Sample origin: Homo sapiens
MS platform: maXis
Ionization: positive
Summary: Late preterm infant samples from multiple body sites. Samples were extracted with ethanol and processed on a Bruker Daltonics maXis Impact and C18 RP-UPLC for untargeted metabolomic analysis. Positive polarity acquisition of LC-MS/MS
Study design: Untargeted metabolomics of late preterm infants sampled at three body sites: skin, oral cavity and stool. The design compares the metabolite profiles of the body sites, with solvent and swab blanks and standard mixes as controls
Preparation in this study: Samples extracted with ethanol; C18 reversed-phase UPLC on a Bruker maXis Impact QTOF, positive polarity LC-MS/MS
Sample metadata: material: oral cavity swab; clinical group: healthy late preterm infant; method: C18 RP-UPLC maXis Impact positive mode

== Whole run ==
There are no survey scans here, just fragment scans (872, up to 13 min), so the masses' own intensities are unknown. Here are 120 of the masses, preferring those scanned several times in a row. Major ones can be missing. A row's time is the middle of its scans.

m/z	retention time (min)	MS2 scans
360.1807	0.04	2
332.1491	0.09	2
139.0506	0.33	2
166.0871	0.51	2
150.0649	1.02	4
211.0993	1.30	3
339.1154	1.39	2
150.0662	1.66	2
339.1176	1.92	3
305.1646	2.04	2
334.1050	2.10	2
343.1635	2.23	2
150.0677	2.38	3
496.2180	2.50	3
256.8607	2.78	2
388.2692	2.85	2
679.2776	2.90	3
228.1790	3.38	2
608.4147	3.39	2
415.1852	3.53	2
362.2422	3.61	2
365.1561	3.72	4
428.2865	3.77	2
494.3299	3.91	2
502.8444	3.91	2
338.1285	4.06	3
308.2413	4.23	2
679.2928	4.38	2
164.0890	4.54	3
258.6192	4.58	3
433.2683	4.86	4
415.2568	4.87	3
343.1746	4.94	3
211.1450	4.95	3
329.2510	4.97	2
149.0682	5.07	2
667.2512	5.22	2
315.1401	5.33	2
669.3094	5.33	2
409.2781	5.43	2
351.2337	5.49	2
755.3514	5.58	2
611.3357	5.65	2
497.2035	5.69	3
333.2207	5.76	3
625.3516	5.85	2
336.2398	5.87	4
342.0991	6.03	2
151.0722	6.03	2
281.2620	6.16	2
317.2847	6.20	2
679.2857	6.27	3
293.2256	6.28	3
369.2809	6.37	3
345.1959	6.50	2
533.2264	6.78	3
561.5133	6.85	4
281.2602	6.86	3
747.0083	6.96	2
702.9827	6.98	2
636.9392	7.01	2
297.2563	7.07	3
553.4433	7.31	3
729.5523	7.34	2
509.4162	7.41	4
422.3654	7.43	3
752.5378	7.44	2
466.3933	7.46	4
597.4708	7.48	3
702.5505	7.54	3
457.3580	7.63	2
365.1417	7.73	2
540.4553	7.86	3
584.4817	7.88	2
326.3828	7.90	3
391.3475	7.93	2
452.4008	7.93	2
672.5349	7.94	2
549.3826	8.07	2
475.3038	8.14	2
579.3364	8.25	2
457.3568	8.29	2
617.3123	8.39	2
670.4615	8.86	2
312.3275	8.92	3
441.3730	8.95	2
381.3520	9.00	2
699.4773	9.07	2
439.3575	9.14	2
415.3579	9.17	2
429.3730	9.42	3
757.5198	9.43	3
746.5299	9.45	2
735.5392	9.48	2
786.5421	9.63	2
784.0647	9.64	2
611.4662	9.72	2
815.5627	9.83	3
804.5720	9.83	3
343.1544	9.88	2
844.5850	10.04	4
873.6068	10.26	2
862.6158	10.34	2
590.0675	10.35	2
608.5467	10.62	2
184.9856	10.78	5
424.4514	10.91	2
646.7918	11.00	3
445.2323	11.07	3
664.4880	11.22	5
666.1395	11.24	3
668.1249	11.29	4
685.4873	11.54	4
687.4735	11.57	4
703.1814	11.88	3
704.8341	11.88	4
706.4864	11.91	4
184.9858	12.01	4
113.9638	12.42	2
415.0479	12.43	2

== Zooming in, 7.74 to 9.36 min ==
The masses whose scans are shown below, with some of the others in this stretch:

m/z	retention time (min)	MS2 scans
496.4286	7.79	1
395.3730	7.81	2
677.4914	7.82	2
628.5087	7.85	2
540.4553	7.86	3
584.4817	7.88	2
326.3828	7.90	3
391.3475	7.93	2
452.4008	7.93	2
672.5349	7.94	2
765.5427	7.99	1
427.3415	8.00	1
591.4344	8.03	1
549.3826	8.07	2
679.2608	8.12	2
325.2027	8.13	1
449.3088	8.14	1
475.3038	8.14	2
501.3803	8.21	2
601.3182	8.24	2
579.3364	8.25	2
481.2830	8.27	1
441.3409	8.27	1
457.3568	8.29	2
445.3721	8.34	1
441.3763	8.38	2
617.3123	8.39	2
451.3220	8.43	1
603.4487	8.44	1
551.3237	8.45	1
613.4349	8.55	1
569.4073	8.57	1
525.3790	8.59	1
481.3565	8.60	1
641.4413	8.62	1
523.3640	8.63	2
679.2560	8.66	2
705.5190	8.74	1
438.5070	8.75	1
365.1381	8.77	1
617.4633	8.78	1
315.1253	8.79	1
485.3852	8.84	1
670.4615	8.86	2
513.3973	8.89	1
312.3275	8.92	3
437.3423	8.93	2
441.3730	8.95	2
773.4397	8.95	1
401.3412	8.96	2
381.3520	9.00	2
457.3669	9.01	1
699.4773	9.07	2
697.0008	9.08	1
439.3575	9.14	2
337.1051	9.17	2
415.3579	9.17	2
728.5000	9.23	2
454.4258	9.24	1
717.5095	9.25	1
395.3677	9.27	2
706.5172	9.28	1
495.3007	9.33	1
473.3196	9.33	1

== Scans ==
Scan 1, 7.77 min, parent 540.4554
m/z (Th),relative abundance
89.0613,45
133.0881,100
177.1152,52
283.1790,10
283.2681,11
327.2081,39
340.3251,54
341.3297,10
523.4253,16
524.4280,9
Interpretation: Precursor loses NH3 to 523.4253. By mass alone: 89.0613 C4H9O2+. Commonly read as 89.0613 (polyethylene glycol unit), though other structures fit.

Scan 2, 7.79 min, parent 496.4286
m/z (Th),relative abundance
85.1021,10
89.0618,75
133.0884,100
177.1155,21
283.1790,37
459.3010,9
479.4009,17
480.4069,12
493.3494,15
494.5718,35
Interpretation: Precursor loses NH3 to 479.4009. By mass alone: 89.0618 C4H9O2+, 85.1021 C6H13+. Commonly read as 89.0618 (polyethylene glycol unit), though other structures fit.

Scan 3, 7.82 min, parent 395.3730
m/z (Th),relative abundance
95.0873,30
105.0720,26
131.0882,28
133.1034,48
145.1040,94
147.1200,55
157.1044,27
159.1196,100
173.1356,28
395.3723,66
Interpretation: By mass alone: 95.0873 C7H11+.

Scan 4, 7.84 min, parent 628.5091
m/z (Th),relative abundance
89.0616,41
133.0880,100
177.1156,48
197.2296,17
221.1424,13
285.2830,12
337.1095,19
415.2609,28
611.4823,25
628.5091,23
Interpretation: Precursor loses NH3 to 611.4823. By mass alone: 89.0616 C4H9O2+. Commonly read as 89.0616 (polyethylene glycol unit), though other structures fit.

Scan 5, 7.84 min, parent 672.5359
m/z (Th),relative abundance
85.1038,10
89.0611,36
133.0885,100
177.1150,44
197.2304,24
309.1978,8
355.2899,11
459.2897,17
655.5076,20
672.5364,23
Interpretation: Precursor loses NH3 to 655.5076. By mass alone: 89.0611 C4H9O2+. Commonly read as 89.0611 (polyethylene glycol unit), though other structures fit.

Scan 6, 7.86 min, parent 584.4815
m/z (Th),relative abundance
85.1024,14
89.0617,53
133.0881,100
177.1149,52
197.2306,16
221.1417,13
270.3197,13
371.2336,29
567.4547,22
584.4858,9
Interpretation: Precursor loses NH3 to 567.4547. By mass alone: 89.0617 C4H9O2+, 85.1024 C6H13+. Commonly read as 89.0617 (polyethylene glycol unit), though other structures fit.

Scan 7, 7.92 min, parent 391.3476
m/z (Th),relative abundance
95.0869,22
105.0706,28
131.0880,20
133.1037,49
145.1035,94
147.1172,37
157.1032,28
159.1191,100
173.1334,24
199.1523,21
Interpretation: By mass alone: 95.0869 C7H11+.

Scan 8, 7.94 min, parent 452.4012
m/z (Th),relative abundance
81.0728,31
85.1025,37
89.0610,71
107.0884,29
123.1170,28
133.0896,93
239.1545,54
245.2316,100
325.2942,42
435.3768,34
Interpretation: Precursor loses NH3 to 435.3768. By mass alone: 89.0610 C4H9O2+, 85.1025 C6H13+. Commonly read as 89.0610 (polyethylene glycol unit), though other structures fit.

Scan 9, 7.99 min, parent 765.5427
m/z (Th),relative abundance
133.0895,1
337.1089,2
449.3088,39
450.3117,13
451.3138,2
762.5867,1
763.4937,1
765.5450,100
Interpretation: Tentative composition C42H79NaO8P+. This ion alone may not settle the call.

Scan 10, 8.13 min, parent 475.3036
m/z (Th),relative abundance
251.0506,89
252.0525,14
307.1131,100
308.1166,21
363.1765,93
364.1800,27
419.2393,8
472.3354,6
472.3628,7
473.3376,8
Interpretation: [M+H]+ of C28H43O4P; best candidate, uncertain: bis(2,4-ditert-butylphenyl) hydrogen phosphate, CC(C)(C)c1ccc(OP(=O)(O)Oc2ccc(C(C)(C)C)cc2C(C)(C)C)c(C(C)(C)C)c1. Class: Organic phosphoric acids and derivatives. A better scan would help confirm this.
Structure candidates for C28H43O4P [M+H]+, most likely first:
bis(2,4-ditert-butylphenyl) hydrogen phosphate, CC(C)(C)c1ccc(OP(=O)(O)Oc2ccc(C(C)(C)C)cc2C(C)(C)C)c(C(C)(C)C)c1 0.51
not listed 0.49
Annotated peaks:
307.1131: C16H20O4P+
363.1765: C20H28O4P+
419.2393: C24H36O4P+ (loss of C4H8)

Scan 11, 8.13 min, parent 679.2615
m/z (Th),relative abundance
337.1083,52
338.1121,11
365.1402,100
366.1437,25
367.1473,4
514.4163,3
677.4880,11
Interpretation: Formula candidates: C33H43O15+ 0.35.

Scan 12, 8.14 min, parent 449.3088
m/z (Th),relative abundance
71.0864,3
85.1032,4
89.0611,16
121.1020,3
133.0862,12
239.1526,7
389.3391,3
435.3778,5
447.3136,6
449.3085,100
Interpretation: Ion C28H42NaO3+, likely [M+Na]+ of C28H42O3; structure open. This ion alone may not settle the call.
Annotated peaks:
71.0864: C5H11+
85.1032: C6H13+
121.1020: C9H13+
449.3085: C28H42NaO3+ precursor

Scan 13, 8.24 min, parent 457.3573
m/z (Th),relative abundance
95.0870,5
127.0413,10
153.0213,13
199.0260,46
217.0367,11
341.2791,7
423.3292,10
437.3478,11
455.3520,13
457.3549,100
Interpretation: Tentative composition C30H47O3+. The selected precursor is its M+2 isotope peak.

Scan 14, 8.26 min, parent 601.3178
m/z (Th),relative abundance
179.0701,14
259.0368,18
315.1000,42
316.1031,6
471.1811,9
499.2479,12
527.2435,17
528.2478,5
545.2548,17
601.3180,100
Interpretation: Ion C28H51NaO10P+, likely [M+Na]+ of C28H51O10P; structure open. A better scan would help confirm this.
Annotated peaks:
471.1811: C20H33NaO9P+
527.2435: C24H41NaO9P+ (loss of C4H10O)
545.2548: C24H43NaO10P+ (loss of C4H8)
601.3180: C28H51NaO10P+ precursor

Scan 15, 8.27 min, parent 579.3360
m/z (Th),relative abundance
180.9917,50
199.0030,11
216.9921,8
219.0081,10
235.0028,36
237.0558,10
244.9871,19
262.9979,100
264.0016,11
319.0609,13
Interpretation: Appears at about the same time as scan 14, and together they fit one molecule, C28H51O10P, as [M+Na]+ there and [M+H]+ here. The ion is then C28H52O10P+.

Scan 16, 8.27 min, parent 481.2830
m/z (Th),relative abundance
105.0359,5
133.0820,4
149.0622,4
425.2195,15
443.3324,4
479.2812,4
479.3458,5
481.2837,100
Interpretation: Tentative composition C32H37N2O2+. A better scan would help confirm this.

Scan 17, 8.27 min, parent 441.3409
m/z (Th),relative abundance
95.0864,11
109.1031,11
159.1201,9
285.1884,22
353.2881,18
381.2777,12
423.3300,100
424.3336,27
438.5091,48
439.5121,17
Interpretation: Ion C29H45O3+, likely [M+H]+ of C29H44O3; structure open. A better scan would help confirm this.
Annotated peaks:
95.0864: C7H11+
109.1031: C8H13+
285.1884: C19H25O2+
353.2881: C25H37O+ (loss of C4H8O2)
381.2777: C26H37O2+ (loss of C3H8O)
423.3300: C29H43O2+ (loss of H2O)

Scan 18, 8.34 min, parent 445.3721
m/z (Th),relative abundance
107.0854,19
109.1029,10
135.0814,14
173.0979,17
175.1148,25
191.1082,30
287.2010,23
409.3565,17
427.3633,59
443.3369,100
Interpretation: Ion formula C29H49O3+; adduct and structure open. A better scan would help confirm this.

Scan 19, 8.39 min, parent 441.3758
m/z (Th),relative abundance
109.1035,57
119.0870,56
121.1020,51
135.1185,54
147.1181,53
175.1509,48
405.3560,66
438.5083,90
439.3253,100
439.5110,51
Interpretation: Ion C30H49O2+, likely [M+H]+ of C30H48O2; structure open. A better scan would help confirm this.
Annotated peaks:
119.0870: C9H11+
121.1020: C9H13+
135.1185: C10H15+
147.1181: C11H15+
405.3560: C30H45+ (loss of 2 H2O)

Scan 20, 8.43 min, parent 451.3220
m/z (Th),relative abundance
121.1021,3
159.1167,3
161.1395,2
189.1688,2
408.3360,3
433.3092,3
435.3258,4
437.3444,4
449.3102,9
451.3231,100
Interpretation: Tentative composition C30H43O3+.

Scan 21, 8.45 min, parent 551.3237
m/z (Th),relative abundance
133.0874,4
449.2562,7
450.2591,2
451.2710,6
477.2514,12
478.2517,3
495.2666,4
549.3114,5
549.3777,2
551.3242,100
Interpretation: Tentative composition C33H44FN2O4+. A better scan would help confirm this.
Structure candidates for C33H43FN2O4 [M+H]+, most likely first:
Cc1nc2c(cc(C3CCC(C)(C)CC3)n2C)c(-c2cc(F)c3c(c2C)CCCO3)c1C(OC(C)(C)C)C(=O)O 0.27
not listed 0.73
Annotated peaks:
477.2514: C29H34FN2O3+ (loss of C4H10O)
495.2666: C29H36FN2O4+ (loss of C4H8)
551.3242: C33H44FN2O4+ precursor

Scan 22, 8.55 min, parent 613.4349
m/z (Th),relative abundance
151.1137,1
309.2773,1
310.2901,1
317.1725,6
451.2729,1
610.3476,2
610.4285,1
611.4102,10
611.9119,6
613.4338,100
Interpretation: Ion formula C32H62NaO9+; adduct and structure open. This ion alone may not settle the call.

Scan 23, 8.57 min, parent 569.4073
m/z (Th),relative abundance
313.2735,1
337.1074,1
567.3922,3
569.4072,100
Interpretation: Ion formula C30H58NaO8+; adduct and structure open. This ion alone may not settle the call.

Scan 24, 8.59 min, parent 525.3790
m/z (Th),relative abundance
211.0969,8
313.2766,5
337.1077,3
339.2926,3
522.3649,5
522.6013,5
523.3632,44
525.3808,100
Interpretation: Tentative composition C28H54NaO7+. A better scan would help confirm this.

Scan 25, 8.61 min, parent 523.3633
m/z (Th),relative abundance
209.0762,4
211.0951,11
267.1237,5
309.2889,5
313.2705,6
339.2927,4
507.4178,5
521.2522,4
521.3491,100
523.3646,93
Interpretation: Tentative composition C28H52NaO7+.

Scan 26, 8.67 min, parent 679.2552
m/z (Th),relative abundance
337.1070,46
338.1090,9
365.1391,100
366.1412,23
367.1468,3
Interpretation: Formula candidates: C40H39O10+ 0.13.

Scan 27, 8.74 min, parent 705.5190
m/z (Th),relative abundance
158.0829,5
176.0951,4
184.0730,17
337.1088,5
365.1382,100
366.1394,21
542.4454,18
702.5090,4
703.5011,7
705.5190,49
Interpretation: Formula candidates: C37H74N2O8P+ 0.12.

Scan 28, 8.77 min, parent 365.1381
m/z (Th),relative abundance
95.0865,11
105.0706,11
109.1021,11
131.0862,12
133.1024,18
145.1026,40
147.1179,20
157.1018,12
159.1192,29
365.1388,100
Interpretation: Tentative composition C22H21O5+.
Annotated peaks:
95.0865: C7H11+
105.0706: C8H9+
109.1021: C8H13+
131.0862: C10H11+
133.1024: C10H13+
145.1026: C11H13+
147.1179: C11H15+
157.1018: C12H13+
365.1388: C22H21O5+ precursor

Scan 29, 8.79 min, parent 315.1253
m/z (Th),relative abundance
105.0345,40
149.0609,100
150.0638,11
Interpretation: [M+H]+ of C18H18O5; probably Diethylene glycol dibenzoate, O=C(OCCOCCOC(=O)c1ccccc1)c1ccccc1 or a near isomer.
Structure candidates for C18H18O5 [M+H]+, most likely first:
Diethylene glycol dibenzoate, O=C(OCCOCCOC(=O)c1ccccc1)c1ccccc1 0.45
not listed 0.55
Annotated peaks:
105.0345: C7H5O+
149.0609: C9H9O2+

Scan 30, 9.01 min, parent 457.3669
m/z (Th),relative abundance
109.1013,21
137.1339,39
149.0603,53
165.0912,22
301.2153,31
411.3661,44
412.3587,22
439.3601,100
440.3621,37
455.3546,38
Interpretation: Ion formula C30H49O3+; adduct and structure open. Class: Prenol lipids.
Annotated peaks:
109.1013: C8H13+
137.1339: C10H17+
149.0603: C9H9O2+
165.0912: C10H13O2+
301.2153: C20H29O2+
411.3661: C29H47O+ (loss of CH2O2)
439.3601: C30H47O2+ (loss of H2O)

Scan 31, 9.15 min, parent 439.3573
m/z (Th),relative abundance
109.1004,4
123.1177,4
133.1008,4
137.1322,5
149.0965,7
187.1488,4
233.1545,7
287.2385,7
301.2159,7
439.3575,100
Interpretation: Ion C30H47O2+, likely [M+H]+ of C30H46O2; structure open. Class: Prenol lipids.
Structure candidates for C30H46O2 [M+H]+, most likely first:
Olean-12-ene-3,11-dione, CC1(C)CCC2(C)CCC3(C)C(=CC(=O)C4C5(C)CCC(=O)C(C)(C)C5CCC43C)C2C1 0.08
CC1CCC2(C)CCC3(C)C(=CC(=O)C4C5(C)CCC(=O)C(C)(C)C5CCC43C)C2C1C 0.06
CC1(CO)CCC2(C)CCC3(C)C(=CC(=O)C4C5(C)CC=CC(C)(C)C5CCC43C)C2C1 0.06
not listed 0.80
Annotated peaks:
109.1004: C8H13+
123.1177: C9H15+
133.1008: C10H13+
137.1322: C10H17+
149.0965: C10H13O+
187.1488: C14H19+
233.1545: C15H21O2+
287.2385: C20H31O+
301.2159: C20H29O2+
439.3575: C30H47O2+ precursor

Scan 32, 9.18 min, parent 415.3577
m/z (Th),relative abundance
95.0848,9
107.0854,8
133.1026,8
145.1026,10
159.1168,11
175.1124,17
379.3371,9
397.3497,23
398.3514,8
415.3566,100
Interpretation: Ion C28H47O2+, likely [M+H]+ of C28H46O2; structure open. Class: Steroids and steroid derivatives.
Structure candidates for C28H46O2 [M+H]+, most likely first:
7-Ketocampesterol, CC(C)C(C)CCC(C)C1CCC2C3C(=O)C=C4CC(O)CCC4(C)C3CCC12C 0.23
CCC(CCCC1CCC2C3C(=O)C=C4CC(O)CCC4(C)C3CCC12C)C(C)C 0.12
CC(CCCC(C)(C)C)C1CCC2C3C(=O)C=C4CC(O)CCC4(C)C3CCC12C 0.06
not listed 0.59
Annotated peaks:
95.0848: C7H11+
107.0854: C8H11+
133.1026: C10H13+
145.1026: C11H13+
159.1168: C12H15+
175.1124: C12H15O+
379.3371: C28H43+ (loss of 2 H2O)
397.3497: C28H45O+ (loss of H2O)
415.3566: C28H47O2+ precursor

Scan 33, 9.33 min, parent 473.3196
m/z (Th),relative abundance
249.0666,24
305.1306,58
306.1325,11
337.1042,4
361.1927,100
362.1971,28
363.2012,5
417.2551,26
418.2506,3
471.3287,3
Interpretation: Ion C29H46O3P+, likely [M+H]+ of C29H45O3P; structure open. Class: Benzene and substituted derivatives.
Structure candidates for C29H45O3P [M+H]+, most likely first:
CC(C)(C)c1ccc(OP(C)(=O)Oc2ccc(C(C)(C)C)cc2C(C)(C)C)c(C(C)(C)C)c1 0.25
bis(2,4-ditert-butylphenyl) methyl phosphite, COP(Oc1ccc(C(C)(C)C)cc1C(C)(C)C)Oc1ccc(C(C)(C)C)cc1C(C)(C)C 0.14
Cc1cc(C(C)(C)C)c(OP(O)Oc2ccc(C(C)(C)C)cc2C(C)(C)C)c(C(C)(C)C)c1 0.11
not listed 0.50
Annotated peaks:
249.0666: C13H14O3P+
305.1306: C17H22O3P+
361.1927: C21H30O3P+
417.2551: C25H38O3P+ (loss of C4H8)

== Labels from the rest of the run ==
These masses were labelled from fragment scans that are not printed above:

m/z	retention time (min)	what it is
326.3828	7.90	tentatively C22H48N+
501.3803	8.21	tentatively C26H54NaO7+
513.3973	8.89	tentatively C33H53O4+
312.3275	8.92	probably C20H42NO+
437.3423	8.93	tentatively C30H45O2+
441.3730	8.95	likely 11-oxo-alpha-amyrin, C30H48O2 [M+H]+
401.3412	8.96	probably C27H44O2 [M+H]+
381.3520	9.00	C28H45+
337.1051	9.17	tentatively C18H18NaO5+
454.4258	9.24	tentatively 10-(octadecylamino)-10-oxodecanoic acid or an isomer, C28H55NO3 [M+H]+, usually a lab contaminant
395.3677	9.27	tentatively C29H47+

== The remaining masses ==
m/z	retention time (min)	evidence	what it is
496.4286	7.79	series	probably an ethoxylated polymer, in a series with steps of C2H4O
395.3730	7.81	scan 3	unassigned
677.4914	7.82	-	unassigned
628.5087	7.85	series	probably an ethoxylated polymer, in a series with steps of C2H4O
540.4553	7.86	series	probably an ethoxylated polymer, in a series with steps of C2H4O
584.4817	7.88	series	probably an ethoxylated polymer, in a series with steps of C2H4O
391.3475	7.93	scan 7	unassigned
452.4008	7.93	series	probably an ethoxylated polymer, in a series with steps of C2H4O
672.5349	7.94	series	probably an ethoxylated polymer, in a series with steps of C2H4O
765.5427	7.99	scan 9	tentatively C42H79NaO8P+
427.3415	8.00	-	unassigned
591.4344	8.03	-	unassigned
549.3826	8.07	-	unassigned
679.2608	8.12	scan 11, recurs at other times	unassigned (perhaps background, or a peak's tail)
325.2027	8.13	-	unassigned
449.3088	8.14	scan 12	probably C28H42O3 [M+Na]+
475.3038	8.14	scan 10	tentatively bis(2,4-ditert-butylphenyl) hydrogen phosphate, C28H43O4P [M+H]+, usually a lab contaminant
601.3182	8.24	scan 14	probably C28H51O10P [M+Na]+
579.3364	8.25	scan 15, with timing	probably [M+H]+ of the molecule that gives 601.3182 (C28H51O10P)
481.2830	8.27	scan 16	tentatively C32H37N2O2+
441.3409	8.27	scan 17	probably C29H44O3 [M+H]+
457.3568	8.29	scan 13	perhaps an isotope peak of C30H47O3+
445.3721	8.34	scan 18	probably C29H49O3+
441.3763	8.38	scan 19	probably C30H48O2 [M+H]+
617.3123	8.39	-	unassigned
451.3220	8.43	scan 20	tentatively C30H43O3+
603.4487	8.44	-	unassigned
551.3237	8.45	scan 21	tentatively C33H44FN2O4+
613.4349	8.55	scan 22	probably C32H62NaO9+
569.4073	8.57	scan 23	probably C30H58NaO8+
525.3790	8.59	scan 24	tentatively C28H54NaO7+
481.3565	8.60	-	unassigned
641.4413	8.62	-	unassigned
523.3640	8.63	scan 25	tentatively C28H52NaO7+
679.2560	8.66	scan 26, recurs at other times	unassigned (perhaps background, or a peak's tail)
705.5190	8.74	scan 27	unassigned
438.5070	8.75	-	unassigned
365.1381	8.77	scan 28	tentatively C22H21O5+
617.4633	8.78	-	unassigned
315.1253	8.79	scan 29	likely Diethylene glycol dibenzoate or an isomer, C18H18O5 [M+H]+, usually a lab contaminant
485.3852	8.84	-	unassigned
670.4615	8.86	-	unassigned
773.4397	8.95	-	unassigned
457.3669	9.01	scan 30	C30H49O3+
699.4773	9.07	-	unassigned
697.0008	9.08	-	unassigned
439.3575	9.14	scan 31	probably C30H46O2 [M+H]+
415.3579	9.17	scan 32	probably C28H46O2 [M+H]+
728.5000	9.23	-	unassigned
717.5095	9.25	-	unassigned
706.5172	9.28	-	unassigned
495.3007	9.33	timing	probably [M+Na]+ of the molecule that gives 473.3196 (C29H45O3P)
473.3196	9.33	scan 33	probably C29H45O3P [M+H]+

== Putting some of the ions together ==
- At 8.24 min, 2 masses probably come from one molecule, C28H51O10P: 601.3182 [M+Na]+ and 579.3364 [M+H]+.
- At 9.33 min, 2 masses probably come from one molecule, C29H45O3P: 473.3196 [M+H]+ and 495.3007 [M+Na]+.